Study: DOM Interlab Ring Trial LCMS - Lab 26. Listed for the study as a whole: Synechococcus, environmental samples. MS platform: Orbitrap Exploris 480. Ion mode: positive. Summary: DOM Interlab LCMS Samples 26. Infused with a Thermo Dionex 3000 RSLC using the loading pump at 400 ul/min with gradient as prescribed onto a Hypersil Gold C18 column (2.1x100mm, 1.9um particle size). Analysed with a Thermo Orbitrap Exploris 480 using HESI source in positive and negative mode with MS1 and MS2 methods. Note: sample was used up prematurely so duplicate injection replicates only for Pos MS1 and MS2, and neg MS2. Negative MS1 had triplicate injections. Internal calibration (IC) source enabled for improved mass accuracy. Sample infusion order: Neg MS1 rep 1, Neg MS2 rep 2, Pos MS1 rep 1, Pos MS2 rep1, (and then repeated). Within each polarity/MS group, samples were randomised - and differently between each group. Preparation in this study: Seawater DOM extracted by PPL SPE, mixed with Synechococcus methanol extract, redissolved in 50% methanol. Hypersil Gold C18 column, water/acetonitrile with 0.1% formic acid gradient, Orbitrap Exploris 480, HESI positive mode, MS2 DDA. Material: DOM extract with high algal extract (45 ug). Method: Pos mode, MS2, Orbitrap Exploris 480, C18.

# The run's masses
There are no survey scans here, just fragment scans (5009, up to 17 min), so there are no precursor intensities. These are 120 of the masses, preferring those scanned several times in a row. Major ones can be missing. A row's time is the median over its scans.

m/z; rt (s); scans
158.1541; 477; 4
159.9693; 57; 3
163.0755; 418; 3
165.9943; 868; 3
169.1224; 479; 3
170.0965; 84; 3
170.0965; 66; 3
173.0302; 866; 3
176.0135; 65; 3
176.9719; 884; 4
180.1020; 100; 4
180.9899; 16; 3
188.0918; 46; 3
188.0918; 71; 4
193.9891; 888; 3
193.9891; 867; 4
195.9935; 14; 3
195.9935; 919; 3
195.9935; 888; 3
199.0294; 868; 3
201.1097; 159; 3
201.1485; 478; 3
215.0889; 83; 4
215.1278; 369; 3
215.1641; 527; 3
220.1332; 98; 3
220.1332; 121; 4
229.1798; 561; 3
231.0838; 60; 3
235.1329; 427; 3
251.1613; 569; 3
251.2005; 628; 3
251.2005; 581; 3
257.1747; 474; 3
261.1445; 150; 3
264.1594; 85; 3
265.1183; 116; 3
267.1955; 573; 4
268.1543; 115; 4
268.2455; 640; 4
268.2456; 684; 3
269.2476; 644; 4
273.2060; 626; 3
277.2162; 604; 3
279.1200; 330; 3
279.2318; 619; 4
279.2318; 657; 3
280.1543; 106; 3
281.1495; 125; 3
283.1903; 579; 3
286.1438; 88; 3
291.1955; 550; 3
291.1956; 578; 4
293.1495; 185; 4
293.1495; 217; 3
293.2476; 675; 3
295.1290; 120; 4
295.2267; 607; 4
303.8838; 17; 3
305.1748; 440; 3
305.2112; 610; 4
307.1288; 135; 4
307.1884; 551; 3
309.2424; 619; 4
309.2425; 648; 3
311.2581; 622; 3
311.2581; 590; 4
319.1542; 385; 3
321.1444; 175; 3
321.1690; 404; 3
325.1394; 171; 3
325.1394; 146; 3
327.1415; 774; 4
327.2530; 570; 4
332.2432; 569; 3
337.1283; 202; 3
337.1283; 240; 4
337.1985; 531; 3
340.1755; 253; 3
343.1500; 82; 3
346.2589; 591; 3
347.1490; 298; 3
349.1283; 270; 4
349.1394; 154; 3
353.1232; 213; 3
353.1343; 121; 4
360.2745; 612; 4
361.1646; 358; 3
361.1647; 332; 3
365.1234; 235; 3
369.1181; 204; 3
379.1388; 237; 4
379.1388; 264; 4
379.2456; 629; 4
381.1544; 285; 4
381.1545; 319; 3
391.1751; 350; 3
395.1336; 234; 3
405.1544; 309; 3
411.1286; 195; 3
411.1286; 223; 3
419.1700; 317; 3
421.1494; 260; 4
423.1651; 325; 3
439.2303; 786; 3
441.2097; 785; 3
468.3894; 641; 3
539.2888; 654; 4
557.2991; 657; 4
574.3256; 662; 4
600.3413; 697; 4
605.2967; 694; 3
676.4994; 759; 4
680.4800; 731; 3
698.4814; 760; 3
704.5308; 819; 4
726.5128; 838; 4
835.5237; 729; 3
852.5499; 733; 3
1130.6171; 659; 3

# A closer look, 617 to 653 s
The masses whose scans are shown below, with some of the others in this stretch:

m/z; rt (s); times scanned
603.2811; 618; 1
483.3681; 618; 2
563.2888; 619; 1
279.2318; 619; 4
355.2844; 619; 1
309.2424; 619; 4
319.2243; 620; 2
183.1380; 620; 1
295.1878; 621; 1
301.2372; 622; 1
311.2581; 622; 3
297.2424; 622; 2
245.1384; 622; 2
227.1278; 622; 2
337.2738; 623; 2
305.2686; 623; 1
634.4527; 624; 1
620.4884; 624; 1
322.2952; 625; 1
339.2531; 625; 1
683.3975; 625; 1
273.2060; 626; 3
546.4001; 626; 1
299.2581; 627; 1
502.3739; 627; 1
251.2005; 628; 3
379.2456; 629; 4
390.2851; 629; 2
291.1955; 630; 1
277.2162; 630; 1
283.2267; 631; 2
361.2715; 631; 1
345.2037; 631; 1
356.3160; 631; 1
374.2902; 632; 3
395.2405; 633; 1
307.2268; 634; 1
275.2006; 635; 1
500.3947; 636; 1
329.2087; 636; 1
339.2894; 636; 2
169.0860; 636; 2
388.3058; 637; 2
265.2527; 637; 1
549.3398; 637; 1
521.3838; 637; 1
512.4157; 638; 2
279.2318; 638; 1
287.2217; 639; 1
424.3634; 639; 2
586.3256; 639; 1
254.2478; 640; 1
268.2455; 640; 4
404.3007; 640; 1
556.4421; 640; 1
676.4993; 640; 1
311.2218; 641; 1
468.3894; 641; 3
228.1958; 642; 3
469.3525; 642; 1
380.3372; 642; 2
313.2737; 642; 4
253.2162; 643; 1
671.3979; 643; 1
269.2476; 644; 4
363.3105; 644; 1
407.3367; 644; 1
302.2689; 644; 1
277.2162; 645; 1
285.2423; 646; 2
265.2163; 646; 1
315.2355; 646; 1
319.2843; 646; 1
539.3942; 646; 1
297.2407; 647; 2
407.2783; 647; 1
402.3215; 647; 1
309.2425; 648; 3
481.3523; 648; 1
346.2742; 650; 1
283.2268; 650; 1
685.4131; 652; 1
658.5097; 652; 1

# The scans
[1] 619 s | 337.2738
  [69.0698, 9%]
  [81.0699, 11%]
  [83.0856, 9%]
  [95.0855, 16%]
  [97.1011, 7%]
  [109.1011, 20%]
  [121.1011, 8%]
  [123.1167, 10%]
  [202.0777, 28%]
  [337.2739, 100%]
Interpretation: Composition C21H37O3+; not identified further.
Assigned peaks:
337.2739 C21H37O3+ (precursor)
123.1167 C9H15+
109.1011 C8H13+
97.1011 C7H13+
95.0855 C7H11+
83.0856 C6H11+
81.0699 C6H9+
69.0698 C5H9+

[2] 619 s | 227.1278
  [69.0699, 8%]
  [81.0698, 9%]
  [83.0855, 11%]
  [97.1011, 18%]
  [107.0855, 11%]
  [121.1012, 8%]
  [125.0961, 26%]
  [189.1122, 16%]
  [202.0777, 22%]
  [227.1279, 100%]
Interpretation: Composition C12H19O4+; not identified further.
Assigned peaks:
227.1279 C12H19O4+ (precursor)
189.1122 C9H17O4+ (loss of C3H2)
125.0961 C8H13O+ (loss of C4H6O3)
107.0855 C8H11+ (loss of C4H8O4)
97.1011 C7H13+ (loss of C5H6O4)
83.0855 C6H11+ (loss of C6H8O4)
81.0698 C6H9+ (loss of C6H10O4)
69.0699 C5H9+ (loss of C7H10O4)

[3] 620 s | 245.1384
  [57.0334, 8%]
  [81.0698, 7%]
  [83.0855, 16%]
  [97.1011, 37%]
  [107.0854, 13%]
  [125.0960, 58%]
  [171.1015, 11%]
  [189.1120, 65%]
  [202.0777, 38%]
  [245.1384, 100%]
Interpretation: Composition C12H21O5+; not identified further.
Assigned peaks:
245.1384 C12H21O5+ (precursor)
189.1120 C9H17O4+ (loss of C3H4O)
171.1015 C9H15O3+ (loss of C3H6O2)
125.0960 C8H13O+ (loss of C4H8O4)
107.0854 C8H11+ (loss of C4H10O5)
97.1011 C7H13+ (loss of C5H8O5)
83.0855 C6H11+ (loss of C6H10O5)
81.0698 C6H9+ (loss of C6H12O5)
57.0334 C3H5O+ (loss of C9H16O4)

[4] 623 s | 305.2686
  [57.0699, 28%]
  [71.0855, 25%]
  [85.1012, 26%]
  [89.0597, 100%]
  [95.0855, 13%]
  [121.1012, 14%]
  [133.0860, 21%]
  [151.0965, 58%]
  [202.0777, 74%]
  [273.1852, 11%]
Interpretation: Fragments with one fitting formula: 151.0965 C6H15O4+, 133.0860 C6H13O3+, 95.0855 C7H11+, 89.0597 C4H9O2+, 85.1012 C6H13+, 71.0855 C5H11+, 57.0699 C4H9+. Commonly read as 133.0860 (polyethylene glycol unit), 89.0597 (polyethylene glycol unit), though other structures fit.

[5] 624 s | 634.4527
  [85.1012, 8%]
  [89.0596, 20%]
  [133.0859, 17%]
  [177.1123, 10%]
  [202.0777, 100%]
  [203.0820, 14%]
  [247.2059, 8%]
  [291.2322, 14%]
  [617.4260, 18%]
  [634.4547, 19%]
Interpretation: Likely Nonoxynol-9, CCCCCCCCCc1ccc(OCCOCCOCCOCCOCCOCCOCCOCCOCCO)cc1 (C33H60O10, [M+NH4]+). Likely class: Benzene and substituted derivatives.
Assigned peaks:
634.4547 C33H64NO10+ (precursor)
617.4260 C33H61O10+ (loss of NH3)
291.2322 C19H31O2+ (piece *CCOCCOc1ccc(CCCCCCCCC)cc1)
247.2059 C17H27O+ (piece *CCOc1ccc(CCCCCCCCC)cc1)
177.1123 C8H17O4+ (piece *CCOCCOCCOCCO)
133.0859 C6H13O3+ (piece *CCOCCOCCO)
89.0596 C4H9O2+ (piece *CCOCCO)
85.1012 C6H13+ (piece *CCCCCC)
Chance of each structure for C33H60O10 [M+NH4]+:
Nonoxynol-9, CCCCCCCCCc1ccc(OCCOCCOCCOCCOCCOCCOCCOCCOCCO)cc1: 74%
not listed: 26%

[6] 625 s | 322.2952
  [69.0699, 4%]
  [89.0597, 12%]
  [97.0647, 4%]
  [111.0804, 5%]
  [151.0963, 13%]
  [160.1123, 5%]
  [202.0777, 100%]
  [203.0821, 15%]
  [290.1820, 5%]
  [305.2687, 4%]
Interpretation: Tentative composition C17H40NO4+. This ion alone may not settle the call. Much of the strong signal is not assigned to this ion.

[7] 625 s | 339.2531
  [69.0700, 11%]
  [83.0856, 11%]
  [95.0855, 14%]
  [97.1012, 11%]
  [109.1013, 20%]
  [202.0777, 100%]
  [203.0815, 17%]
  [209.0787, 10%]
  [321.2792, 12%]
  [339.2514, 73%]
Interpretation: Composition C20H35O4+; not identified further. This ion alone may not settle the call.

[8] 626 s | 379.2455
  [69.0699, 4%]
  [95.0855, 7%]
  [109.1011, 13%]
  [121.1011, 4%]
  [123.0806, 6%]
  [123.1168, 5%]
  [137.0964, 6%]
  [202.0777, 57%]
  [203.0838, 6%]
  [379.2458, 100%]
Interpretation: Composition C20H36NaO5+; not identified further. This ion alone may not settle the call.

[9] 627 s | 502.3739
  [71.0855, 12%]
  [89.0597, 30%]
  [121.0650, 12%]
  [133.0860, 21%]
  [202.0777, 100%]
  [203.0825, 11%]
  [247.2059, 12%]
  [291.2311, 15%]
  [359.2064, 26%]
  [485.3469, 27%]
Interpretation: Composition C27H52NO7+; not identified further.
Assigned peaks:
485.3469 C27H49O7+ (loss of NH3)
359.2064 C18H31O7+ (loss of C9H21N)
247.2059 C17H27O+
121.0650 C8H9O+
71.0855 C5H11+

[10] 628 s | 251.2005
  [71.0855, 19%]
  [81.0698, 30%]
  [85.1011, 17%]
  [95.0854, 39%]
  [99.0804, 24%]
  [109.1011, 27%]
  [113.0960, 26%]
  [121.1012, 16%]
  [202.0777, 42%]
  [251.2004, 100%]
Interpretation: Composition C16H27O2+; not identified further.
Assigned peaks:
251.2004 C16H27O2+ (precursor)
113.0960 C7H13O+ (loss of C9H14O)
109.1011 C8H13+ (loss of C8H14O2)
99.0804 C6H11O+ (loss of C10H16O)
95.0854 C7H11+ (loss of C9H16O2)
85.1011 C6H13+ (loss of C10H14O2)
81.0698 C6H9+ (loss of C10H18O2)
71.0855 C5H11+ (loss of C11H16O2)

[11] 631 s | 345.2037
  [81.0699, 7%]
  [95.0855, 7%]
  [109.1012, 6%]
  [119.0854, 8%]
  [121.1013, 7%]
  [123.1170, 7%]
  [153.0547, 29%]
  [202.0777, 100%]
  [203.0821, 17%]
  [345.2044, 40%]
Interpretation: Composition C19H30NaO4+; not identified further. This ion alone may not settle the call.

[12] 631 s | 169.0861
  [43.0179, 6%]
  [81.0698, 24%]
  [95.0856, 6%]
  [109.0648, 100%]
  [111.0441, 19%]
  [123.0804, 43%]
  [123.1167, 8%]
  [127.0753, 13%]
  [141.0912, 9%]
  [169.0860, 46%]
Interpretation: Ion C9H13O3+, likely [M+H]+ of C9H12O3; structure open.
Assigned peaks:
169.0860 C9H13O3+ (precursor)
141.0912 C8H13O2+ (loss of CO)
127.0753 C7H11O2+ (loss of C2H2O)
111.0441 C6H7O2+ (loss of C3H6O)
109.0648 C7H9O+ (loss of C2H4O2)
95.0856 C7H11+ (loss of C2H2O3)
81.0698 C6H9+ (loss of C3H4O3)
43.0179 C2H3O+ (loss of C7H10O2)
Chance of each structure for C9H12O3 [M+H]+:
3-methyl-2-(3-oxobutyl)-2H-furan-5-one, CC(=O)CCC1OC(=O)C=C1C: 27%
3,5-dimethyl-5-(2-oxopropyl)furan-2-one, CC(=O)CC1(C)C=C(C)C(=O)O1: 14%
CC(=O)CCC1=C(C)COC1=O (in silico): 5%
not listed: 54%

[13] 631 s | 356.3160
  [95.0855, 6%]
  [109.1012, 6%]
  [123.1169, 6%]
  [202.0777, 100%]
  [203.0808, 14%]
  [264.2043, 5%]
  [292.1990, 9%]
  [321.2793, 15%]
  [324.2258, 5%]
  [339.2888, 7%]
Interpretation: Tentative composition C21H42NO3+. Much of the strong signal is not assigned to this ion.

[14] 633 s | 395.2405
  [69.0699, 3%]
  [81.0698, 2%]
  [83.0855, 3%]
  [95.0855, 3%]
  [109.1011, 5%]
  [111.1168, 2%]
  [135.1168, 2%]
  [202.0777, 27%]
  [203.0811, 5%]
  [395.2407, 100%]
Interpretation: Tentative composition C20H36NaO6+. This ion alone may not settle the call.

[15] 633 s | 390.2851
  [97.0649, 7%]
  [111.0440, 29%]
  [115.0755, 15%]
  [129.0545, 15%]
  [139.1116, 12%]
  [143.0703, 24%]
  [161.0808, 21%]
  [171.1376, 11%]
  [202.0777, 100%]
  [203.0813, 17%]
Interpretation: Ion C20H40NO6+, likely [M+NH4]+ of C20H36O6; structure open. This scan alone may not settle the call.
Assigned peaks:
171.1376 C10H19O2+
161.0808 C7H13O4+
143.0703 C7H11O3+
139.1116 C9H15O+
129.0545 C6H9O3+
115.0755 C6H11O2+
111.0440 C6H7O2+
97.0649 C6H9O+

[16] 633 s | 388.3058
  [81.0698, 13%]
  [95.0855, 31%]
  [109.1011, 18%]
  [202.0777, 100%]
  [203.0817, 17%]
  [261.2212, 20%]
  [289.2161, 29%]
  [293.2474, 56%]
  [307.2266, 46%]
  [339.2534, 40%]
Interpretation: Ion C21H42NO5+, likely [M+NH4]+ of C21H38O5; structure open.
Assigned peaks:
339.2534 C20H35O4+
307.2266 C19H31O3+
293.2474 C19H33O2+
289.2161 C19H29O2+
261.2212 C18H29O+
109.1011 C8H13+
95.0855 C7H11+
81.0698 C6H9+

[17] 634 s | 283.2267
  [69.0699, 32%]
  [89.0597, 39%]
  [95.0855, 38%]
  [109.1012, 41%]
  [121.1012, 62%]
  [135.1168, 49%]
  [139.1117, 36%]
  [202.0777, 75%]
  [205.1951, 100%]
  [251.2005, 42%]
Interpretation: Composition C17H31O3+; not identified further.
Assigned peaks:
251.2005 C16H27O2+ (loss of CH4O)
205.1951 C15H25+ (loss of C2H6O3)
139.1117 C9H15O+ (loss of C8H16O2)
135.1168 C10H15+ (loss of C7H16O3)
109.1012 C8H13+ (loss of C9H18O3)
95.0855 C7H11+ (loss of C10H20O3)
69.0699 C5H9+

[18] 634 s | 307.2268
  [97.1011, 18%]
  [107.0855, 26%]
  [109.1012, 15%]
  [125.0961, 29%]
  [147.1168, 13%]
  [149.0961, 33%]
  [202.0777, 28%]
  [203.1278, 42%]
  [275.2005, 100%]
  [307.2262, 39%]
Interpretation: Composition C19H31O3+; not identified further.
Assigned peaks:
307.2262 C19H31O3+ (precursor)
275.2005 C18H27O2+ (loss of CH4O)
149.0961 C10H13O+ (loss of C9H18O2)
147.1168 C11H15+ (loss of C8H16O3)
125.0961 C8H13O+ (loss of C11H18O2)
109.1012 C8H13+ (loss of C11H18O3)
107.0855 C8H11+
97.1011 C7H13+

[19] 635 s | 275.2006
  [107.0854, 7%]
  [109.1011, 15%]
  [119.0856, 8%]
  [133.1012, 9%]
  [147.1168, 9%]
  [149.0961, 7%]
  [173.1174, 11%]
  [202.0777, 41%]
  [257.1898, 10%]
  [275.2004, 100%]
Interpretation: Composition C18H27O2+; not identified further.
Assigned peaks:
275.2004 C18H27O2+ (precursor)
257.1898 C18H25O+ (loss of H2O)
149.0961 C10H13O+ (loss of C8H14O)
147.1168 C11H15+ (loss of C7H12O2)
133.1012 C10H13+ (loss of C8H14O2)
119.0856 C9H11+ (loss of C9H16O2)
109.1011 C8H13+ (loss of C10H14O2)
107.0854 C8H11+ (loss of C10H16O2)

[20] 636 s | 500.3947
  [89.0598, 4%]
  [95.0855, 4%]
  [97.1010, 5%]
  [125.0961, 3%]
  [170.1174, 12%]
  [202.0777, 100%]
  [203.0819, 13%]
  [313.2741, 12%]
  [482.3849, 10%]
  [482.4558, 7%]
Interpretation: Tentative composition C28H54NO6+. This spectrum alone may not be enough to confirm it.

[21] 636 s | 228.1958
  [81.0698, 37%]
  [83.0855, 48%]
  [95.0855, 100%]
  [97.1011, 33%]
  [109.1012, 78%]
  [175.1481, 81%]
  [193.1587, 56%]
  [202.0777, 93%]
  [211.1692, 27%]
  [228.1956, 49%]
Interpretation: Composition C13H26NO2+; not identified further.
Assigned peaks:
228.1956 C13H26NO2+ (precursor)
211.1692 C13H23O2+ (loss of NH3)
193.1587 C13H21O+ (loss of H2O + NH3)
175.1481 C13H19+ (loss of 2 H2O + NH3)
109.1012 C8H13+ (loss of C5H13NO2)
97.1011 C7H13+ (loss of C6H13NO2)
95.0855 C7H11+ (loss of C6H15NO2)
83.0855 C6H11+ (loss of C7H15NO2)
81.0698 C6H9+ (loss of C7H17NO2)

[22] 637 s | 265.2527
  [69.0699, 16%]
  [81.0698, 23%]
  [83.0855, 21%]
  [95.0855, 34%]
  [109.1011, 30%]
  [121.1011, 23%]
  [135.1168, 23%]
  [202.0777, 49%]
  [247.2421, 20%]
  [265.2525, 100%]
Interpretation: Ion C18H33O+, likely [M+H]+ of C18H32O; structure open.
Assigned peaks:
265.2525 C18H33O+ (precursor)
247.2421 C18H31+ (loss of H2O)
135.1168 C10H15+ (loss of C8H18O)
109.1011 C8H13+ (loss of C10H20O)
95.0855 C7H11+ (loss of C11H22O)
83.0855 C6H11+ (loss of C12H22O)
81.0698 C6H9+ (loss of C12H24O)
69.0699 C5H9+ (loss of C13H24O)

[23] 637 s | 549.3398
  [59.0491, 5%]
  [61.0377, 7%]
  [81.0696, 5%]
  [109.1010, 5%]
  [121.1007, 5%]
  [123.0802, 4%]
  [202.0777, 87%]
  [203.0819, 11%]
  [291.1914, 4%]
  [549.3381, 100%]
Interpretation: Fragments with one fitting formula: 109.1010 C8H13+, 81.0696 C6H9+, 59.0491 C3H7O+.

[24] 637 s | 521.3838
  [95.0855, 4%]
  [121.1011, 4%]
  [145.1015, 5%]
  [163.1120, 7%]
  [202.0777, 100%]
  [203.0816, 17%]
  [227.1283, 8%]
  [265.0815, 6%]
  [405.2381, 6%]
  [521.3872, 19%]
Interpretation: Composition C31H53O6+; not identified further. This scan alone may not settle the call.
Assigned peaks:
521.3872 C31H53O6+ (precursor)
227.1283 C12H19O4+
163.1120 C11H15O+
145.1015 C11H13+
95.0855 C7H11+

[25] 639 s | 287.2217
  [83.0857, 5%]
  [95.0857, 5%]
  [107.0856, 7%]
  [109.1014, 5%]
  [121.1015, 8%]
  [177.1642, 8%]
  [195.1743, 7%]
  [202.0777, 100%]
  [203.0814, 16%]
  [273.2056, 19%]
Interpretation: Tentative composition C16H31O4+. Much of the strong signal is not assigned to this ion.

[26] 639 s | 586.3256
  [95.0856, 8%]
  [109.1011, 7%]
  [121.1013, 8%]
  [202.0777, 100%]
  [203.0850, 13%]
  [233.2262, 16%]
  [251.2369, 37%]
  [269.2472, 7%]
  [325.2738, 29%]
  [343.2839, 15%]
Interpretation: Fragments with one fitting formula: 109.1011 C8H13+, 95.0856 C7H11+. Formula candidates: C28H49N3O8P+, score 0.24; C26H52NO11S+, score 0.09; C29H49ClN3O7+, score 0.09.

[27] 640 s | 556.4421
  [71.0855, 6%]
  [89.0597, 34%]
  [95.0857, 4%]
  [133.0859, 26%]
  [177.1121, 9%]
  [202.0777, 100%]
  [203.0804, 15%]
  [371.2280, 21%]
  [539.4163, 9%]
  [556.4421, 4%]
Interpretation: Composition C28H62NO9+; not identified further.

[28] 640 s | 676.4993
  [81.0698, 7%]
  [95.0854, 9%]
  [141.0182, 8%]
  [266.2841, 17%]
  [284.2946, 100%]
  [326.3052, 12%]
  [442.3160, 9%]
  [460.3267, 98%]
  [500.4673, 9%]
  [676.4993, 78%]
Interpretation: Ion C36H70NO10+, likely [M+H]+ of C36H69NO10; structure open.
Assigned peaks:
676.4993 C36H70NO10+ (precursor)
500.4673 C30H62NO4+ (loss of C6H8O6)
460.3267 C24H46NO7+
442.3160 C24H44NO6+
326.3052 C20H40NO2+
284.2946 C18H38NO+
266.2841 C18H36N+
141.0182 C6H5O4+
95.0854 C7H11+
81.0698 C6H9+

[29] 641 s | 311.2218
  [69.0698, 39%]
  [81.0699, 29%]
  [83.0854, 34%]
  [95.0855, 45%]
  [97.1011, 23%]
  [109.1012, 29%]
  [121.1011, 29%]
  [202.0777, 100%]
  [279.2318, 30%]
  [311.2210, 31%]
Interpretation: Composition C18H31O4+; not identified further.
Assigned peaks:
311.2210 C18H31O4+ (precursor)
109.1012 C8H13+
97.1011 C7H13+
95.0855 C7H11+
83.0854 C6H11+
81.0699 C6H9+
69.0698 C5H9+

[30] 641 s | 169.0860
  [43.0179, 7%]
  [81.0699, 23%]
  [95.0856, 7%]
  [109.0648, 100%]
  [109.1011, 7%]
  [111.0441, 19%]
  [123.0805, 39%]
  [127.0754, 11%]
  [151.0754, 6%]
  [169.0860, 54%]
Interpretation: Ion C9H13O3+, likely [M+H]+ of C9H12O3; structure open.
Assigned peaks:
169.0860 C9H13O3+ (precursor)
151.0754 C9H11O2+ (loss of H2O)
127.0754 C7H11O2+ (loss of C2H2O)
111.0441 C6H7O2+ (loss of C3H6O)
109.0648 C7H9O+ (loss of C2H4O2)
95.0856 C7H11+ (loss of C2H2O3)
81.0699 C6H9+ (loss of C3H4O3)
43.0179 C2H3O+ (loss of C7H10O2)
Chance of each structure for C9H12O3 [M+H]+:
3-methyl-2-(3-oxobutyl)-2H-furan-5-one, CC(=O)CCC1OC(=O)C=C1C: 27%
3,5-dimethyl-5-(2-oxopropyl)furan-2-one, CC(=O)CC1(C)C=C(C)C(=O)O1: 14%
CC(=O)CCC1=C(C)COC1=O (in silico): 5%
not listed: 54%

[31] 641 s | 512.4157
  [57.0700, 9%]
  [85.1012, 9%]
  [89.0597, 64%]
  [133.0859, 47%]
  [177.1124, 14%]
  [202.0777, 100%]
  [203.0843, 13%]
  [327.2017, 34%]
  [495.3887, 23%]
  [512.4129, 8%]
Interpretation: Tentative composition C26H58NO8+.
Assigned peaks:
512.4129 C26H58NO8+ (precursor)
495.3887 C26H55O8+ (loss of NH3)
327.2017 C14H31O8+ (loss of C12H27N)
177.1124 C8H17O4+
133.0859 C6H13O3+
89.0597 C4H9O2+
85.1012 C6H13+
57.0700 C4H9+
Chance of each structure for C26H54O8 [M+NH4]+:
Dodecylheptaglycol, CCCCCCCCCCCCOCCOCCOCCOCCOCCOCCOCCO: 20%
not listed: 80%

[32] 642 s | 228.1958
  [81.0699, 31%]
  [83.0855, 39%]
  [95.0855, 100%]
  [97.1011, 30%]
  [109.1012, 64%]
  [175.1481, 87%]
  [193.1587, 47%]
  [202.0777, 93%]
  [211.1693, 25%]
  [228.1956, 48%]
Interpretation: Composition C13H26NO2+; not identified further.
Assigned peaks:
228.1956 C13H26NO2+ (precursor)
211.1693 C13H23O2+ (loss of NH3)
193.1587 C13H21O+ (loss of H2O + NH3)
175.1481 C13H19+ (loss of 2 H2O + NH3)
109.1012 C8H13+ (loss of C5H13NO2)
97.1011 C7H13+ (loss of C6H13NO2)
95.0855 C7H11+ (loss of C6H15NO2)
83.0855 C6H11+ (loss of C7H15NO2)
81.0699 C6H9+ (loss of C7H17NO2)

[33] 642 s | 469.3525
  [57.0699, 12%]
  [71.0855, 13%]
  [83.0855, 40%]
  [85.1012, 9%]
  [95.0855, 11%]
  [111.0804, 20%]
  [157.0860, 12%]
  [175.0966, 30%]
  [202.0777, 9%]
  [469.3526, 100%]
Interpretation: Tentative composition C27H49O6+.
Assigned peaks:
469.3526 C27H49O6+ (precursor)
175.0966 C8H15O4+
157.0860 C8H13O3+
111.0804 C7H11O+
95.0855 C7H11+
85.1012 C6H13+
83.0855 C6H11+
71.0855 C5H11+
57.0699 C4H9+

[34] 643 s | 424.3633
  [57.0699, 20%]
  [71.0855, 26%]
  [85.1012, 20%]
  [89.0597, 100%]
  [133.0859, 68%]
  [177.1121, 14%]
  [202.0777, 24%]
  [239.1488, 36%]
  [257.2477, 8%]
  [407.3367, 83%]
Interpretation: Likely Laureth-5, CCCCCCCCCCCCOCCOCCOCCOCCOCCO or a close isomer (C22H46O6, [M+NH4]+). Likely class: Organooxygen compounds.
Assigned peaks:
407.3367 C22H47O6+ (loss of NH3)
239.1488 C10H23O6+ (loss of C12H27N)
85.1012 C6H13+
71.0855 C5H11+
57.0699 C4H9+

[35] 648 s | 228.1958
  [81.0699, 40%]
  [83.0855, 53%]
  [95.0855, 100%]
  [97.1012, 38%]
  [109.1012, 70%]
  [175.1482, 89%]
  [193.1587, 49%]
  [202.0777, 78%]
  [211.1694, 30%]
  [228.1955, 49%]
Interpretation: Composition C13H26NO2+; not identified further.
Assigned peaks:
228.1955 C13H26NO2+ (precursor)
211.1694 C13H23O2+ (loss of NH3)
193.1587 C13H21O+ (loss of H2O + NH3)
175.1482 C13H19+ (loss of 2 H2O + NH3)
109.1012 C8H13+ (loss of C5H13NO2)
97.1012 C7H13+ (loss of C6H13NO2)
95.0855 C7H11+ (loss of C6H15NO2)
83.0855 C6H11+ (loss of C7H15NO2)
81.0699 C6H9+ (loss of C7H17NO2)

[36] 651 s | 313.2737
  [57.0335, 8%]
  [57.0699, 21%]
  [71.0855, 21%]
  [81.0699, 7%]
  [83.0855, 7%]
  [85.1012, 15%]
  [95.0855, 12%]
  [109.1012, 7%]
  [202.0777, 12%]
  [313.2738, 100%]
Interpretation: Composition C19H37O3+; not identified further. Likely class: Glycerolipids.
Assigned peaks:
313.2738 C19H37O3+ (precursor)
109.1012 C8H13+
95.0855 C7H11+
85.1012 C6H13+
83.0855 C6H11+
81.0699 C6H9+
71.0855 C5H11+
57.0699 C4H9+
57.0335 C3H5O+

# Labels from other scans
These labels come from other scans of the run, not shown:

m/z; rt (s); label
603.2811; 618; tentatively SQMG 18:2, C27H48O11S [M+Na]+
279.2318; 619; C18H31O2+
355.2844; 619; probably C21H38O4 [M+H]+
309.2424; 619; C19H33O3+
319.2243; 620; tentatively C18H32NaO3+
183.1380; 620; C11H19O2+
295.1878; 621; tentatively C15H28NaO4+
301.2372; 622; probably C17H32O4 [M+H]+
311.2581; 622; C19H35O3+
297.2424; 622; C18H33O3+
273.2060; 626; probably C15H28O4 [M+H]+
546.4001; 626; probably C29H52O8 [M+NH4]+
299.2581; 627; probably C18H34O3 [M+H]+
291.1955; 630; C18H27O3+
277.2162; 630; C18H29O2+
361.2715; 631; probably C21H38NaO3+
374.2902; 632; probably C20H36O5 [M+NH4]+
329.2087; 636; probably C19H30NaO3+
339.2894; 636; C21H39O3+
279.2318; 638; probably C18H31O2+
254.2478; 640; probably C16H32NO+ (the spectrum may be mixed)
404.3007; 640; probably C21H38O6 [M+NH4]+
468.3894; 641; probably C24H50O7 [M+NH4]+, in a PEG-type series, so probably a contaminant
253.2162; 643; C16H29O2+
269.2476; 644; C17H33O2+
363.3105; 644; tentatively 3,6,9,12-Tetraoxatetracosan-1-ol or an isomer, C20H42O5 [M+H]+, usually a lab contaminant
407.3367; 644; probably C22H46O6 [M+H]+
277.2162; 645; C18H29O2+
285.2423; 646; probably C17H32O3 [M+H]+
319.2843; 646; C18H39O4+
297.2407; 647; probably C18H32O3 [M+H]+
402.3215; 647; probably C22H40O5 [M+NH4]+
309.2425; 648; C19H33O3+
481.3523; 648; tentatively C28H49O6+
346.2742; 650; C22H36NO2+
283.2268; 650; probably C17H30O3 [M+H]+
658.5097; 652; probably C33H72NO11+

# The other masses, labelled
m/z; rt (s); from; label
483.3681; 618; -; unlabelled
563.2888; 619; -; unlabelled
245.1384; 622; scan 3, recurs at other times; C12H21O5+ (perhaps background, or a peak's tail)
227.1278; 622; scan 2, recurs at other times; C12H19O4+ (perhaps background, or a peak's tail)
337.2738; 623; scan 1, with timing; probably [M+H-H2O]+ of the molecule that gives 355.2844 (C21H38O4)
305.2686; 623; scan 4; unlabelled
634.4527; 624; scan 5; likely Nonoxynol-9, C33H60O10 [M+NH4]+, usually a lab contaminant
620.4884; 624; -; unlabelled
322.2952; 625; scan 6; tentatively C17H40NO4+ (the spectrum may be mixed)
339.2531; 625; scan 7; probably C20H35O4+
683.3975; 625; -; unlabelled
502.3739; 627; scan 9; C27H52NO7+
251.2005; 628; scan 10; C16H27O2+
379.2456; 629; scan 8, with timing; probably [M+Na]+ of the molecule that gives 374.2902 (C20H36O5)
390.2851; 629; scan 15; probably C20H36O6 [M+NH4]+
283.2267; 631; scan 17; C17H31O3+
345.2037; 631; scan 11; probably C19H30NaO4+
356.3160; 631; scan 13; tentatively C21H42NO3+ (the spectrum may be mixed)
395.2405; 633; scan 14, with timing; probably [M+Na]+ of the molecule that gives 390.2851 (C20H36O6)
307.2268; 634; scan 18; C19H31O3+
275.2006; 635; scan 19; C18H27O2+
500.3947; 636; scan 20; tentatively C28H54NO6+
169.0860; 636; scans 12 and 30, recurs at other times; probably C9H12O3 [M+H]+ (perhaps background, or a peak's tail)
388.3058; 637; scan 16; probably C21H38O5 [M+NH4]+
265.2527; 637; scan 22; probably C18H32O [M+H]+
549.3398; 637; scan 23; unlabelled
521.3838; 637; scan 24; probably C31H53O6+
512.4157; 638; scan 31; tentatively C26H58NO8+, in a PEG-type series, so probably a contaminant
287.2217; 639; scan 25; tentatively C16H31O4+ (the spectrum may be mixed)
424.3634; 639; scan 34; likely Laureth-5 or an isomer, C22H46O6 [M+NH4]+, usually a lab contaminant
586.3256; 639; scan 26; unlabelled
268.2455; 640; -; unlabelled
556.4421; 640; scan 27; probably C28H62NO9+, in a PEG-type series, so probably a contaminant
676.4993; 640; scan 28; probably C36H69NO10 [M+H]+
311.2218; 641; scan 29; C18H31O4+
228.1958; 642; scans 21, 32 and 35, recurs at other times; C13H26NO2+ (perhaps background, or a peak's tail)
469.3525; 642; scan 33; tentatively C27H49O6+
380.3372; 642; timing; probably [M+NH4]+ of the molecule that gives 363.3105 (tentatively 3,6,9,12-Tetraoxatetracosan-1-ol or an isomer), usually a lab contaminant
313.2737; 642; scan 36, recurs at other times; C19H37O3+ (perhaps background, or a peak's tail)
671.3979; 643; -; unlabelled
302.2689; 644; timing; probably [M+NH4]+ of the molecule that gives 285.2423 (C17H32O3)
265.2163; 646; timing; probably [M+H-H2O]+ of the molecule that gives 283.2268 (C17H30O3)
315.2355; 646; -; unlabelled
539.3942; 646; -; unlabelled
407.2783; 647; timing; probably [M+Na]+ of the molecule that gives 402.3215 (C22H40O5)
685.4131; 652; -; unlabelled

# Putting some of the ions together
- At 619 s, 2 masses probably come from one molecule, C21H38O4: 355.2844 [M+H]+ and 337.2738 [M+H-H2O]+.
- At 629 s, 2 masses probably come from one molecule, C20H36O6: 390.2851 [M+NH4]+ and 395.2405 [M+Na]+.
- At 632 s, 2 masses probably come from one molecule, C20H36O5: 374.2902 [M+NH4]+ and 379.2456 [M+Na]+.
- At 644 s, 2 masses probably come from one molecule, tentatively 3,6,9,12-Tetraoxatetracosan-1-ol or an isomer (C20H42O5), usually a lab contaminant: 363.3105 [M+H]+ and 380.3372 [M+NH4]+.
- At 646 s, 2 masses probably come from one molecule, C17H32O3: 285.2423 [M+H]+ and 302.2689 [M+NH4]+.
- At 647 s, 2 masses probably come from one molecule, C22H40O5: 402.3215 [M+NH4]+ and 407.2783 [M+Na]+.
- At 650 s, 2 masses probably come from one molecule, C17H30O3: 283.2268 [M+H]+ and 265.2163 [M+H-H2O]+.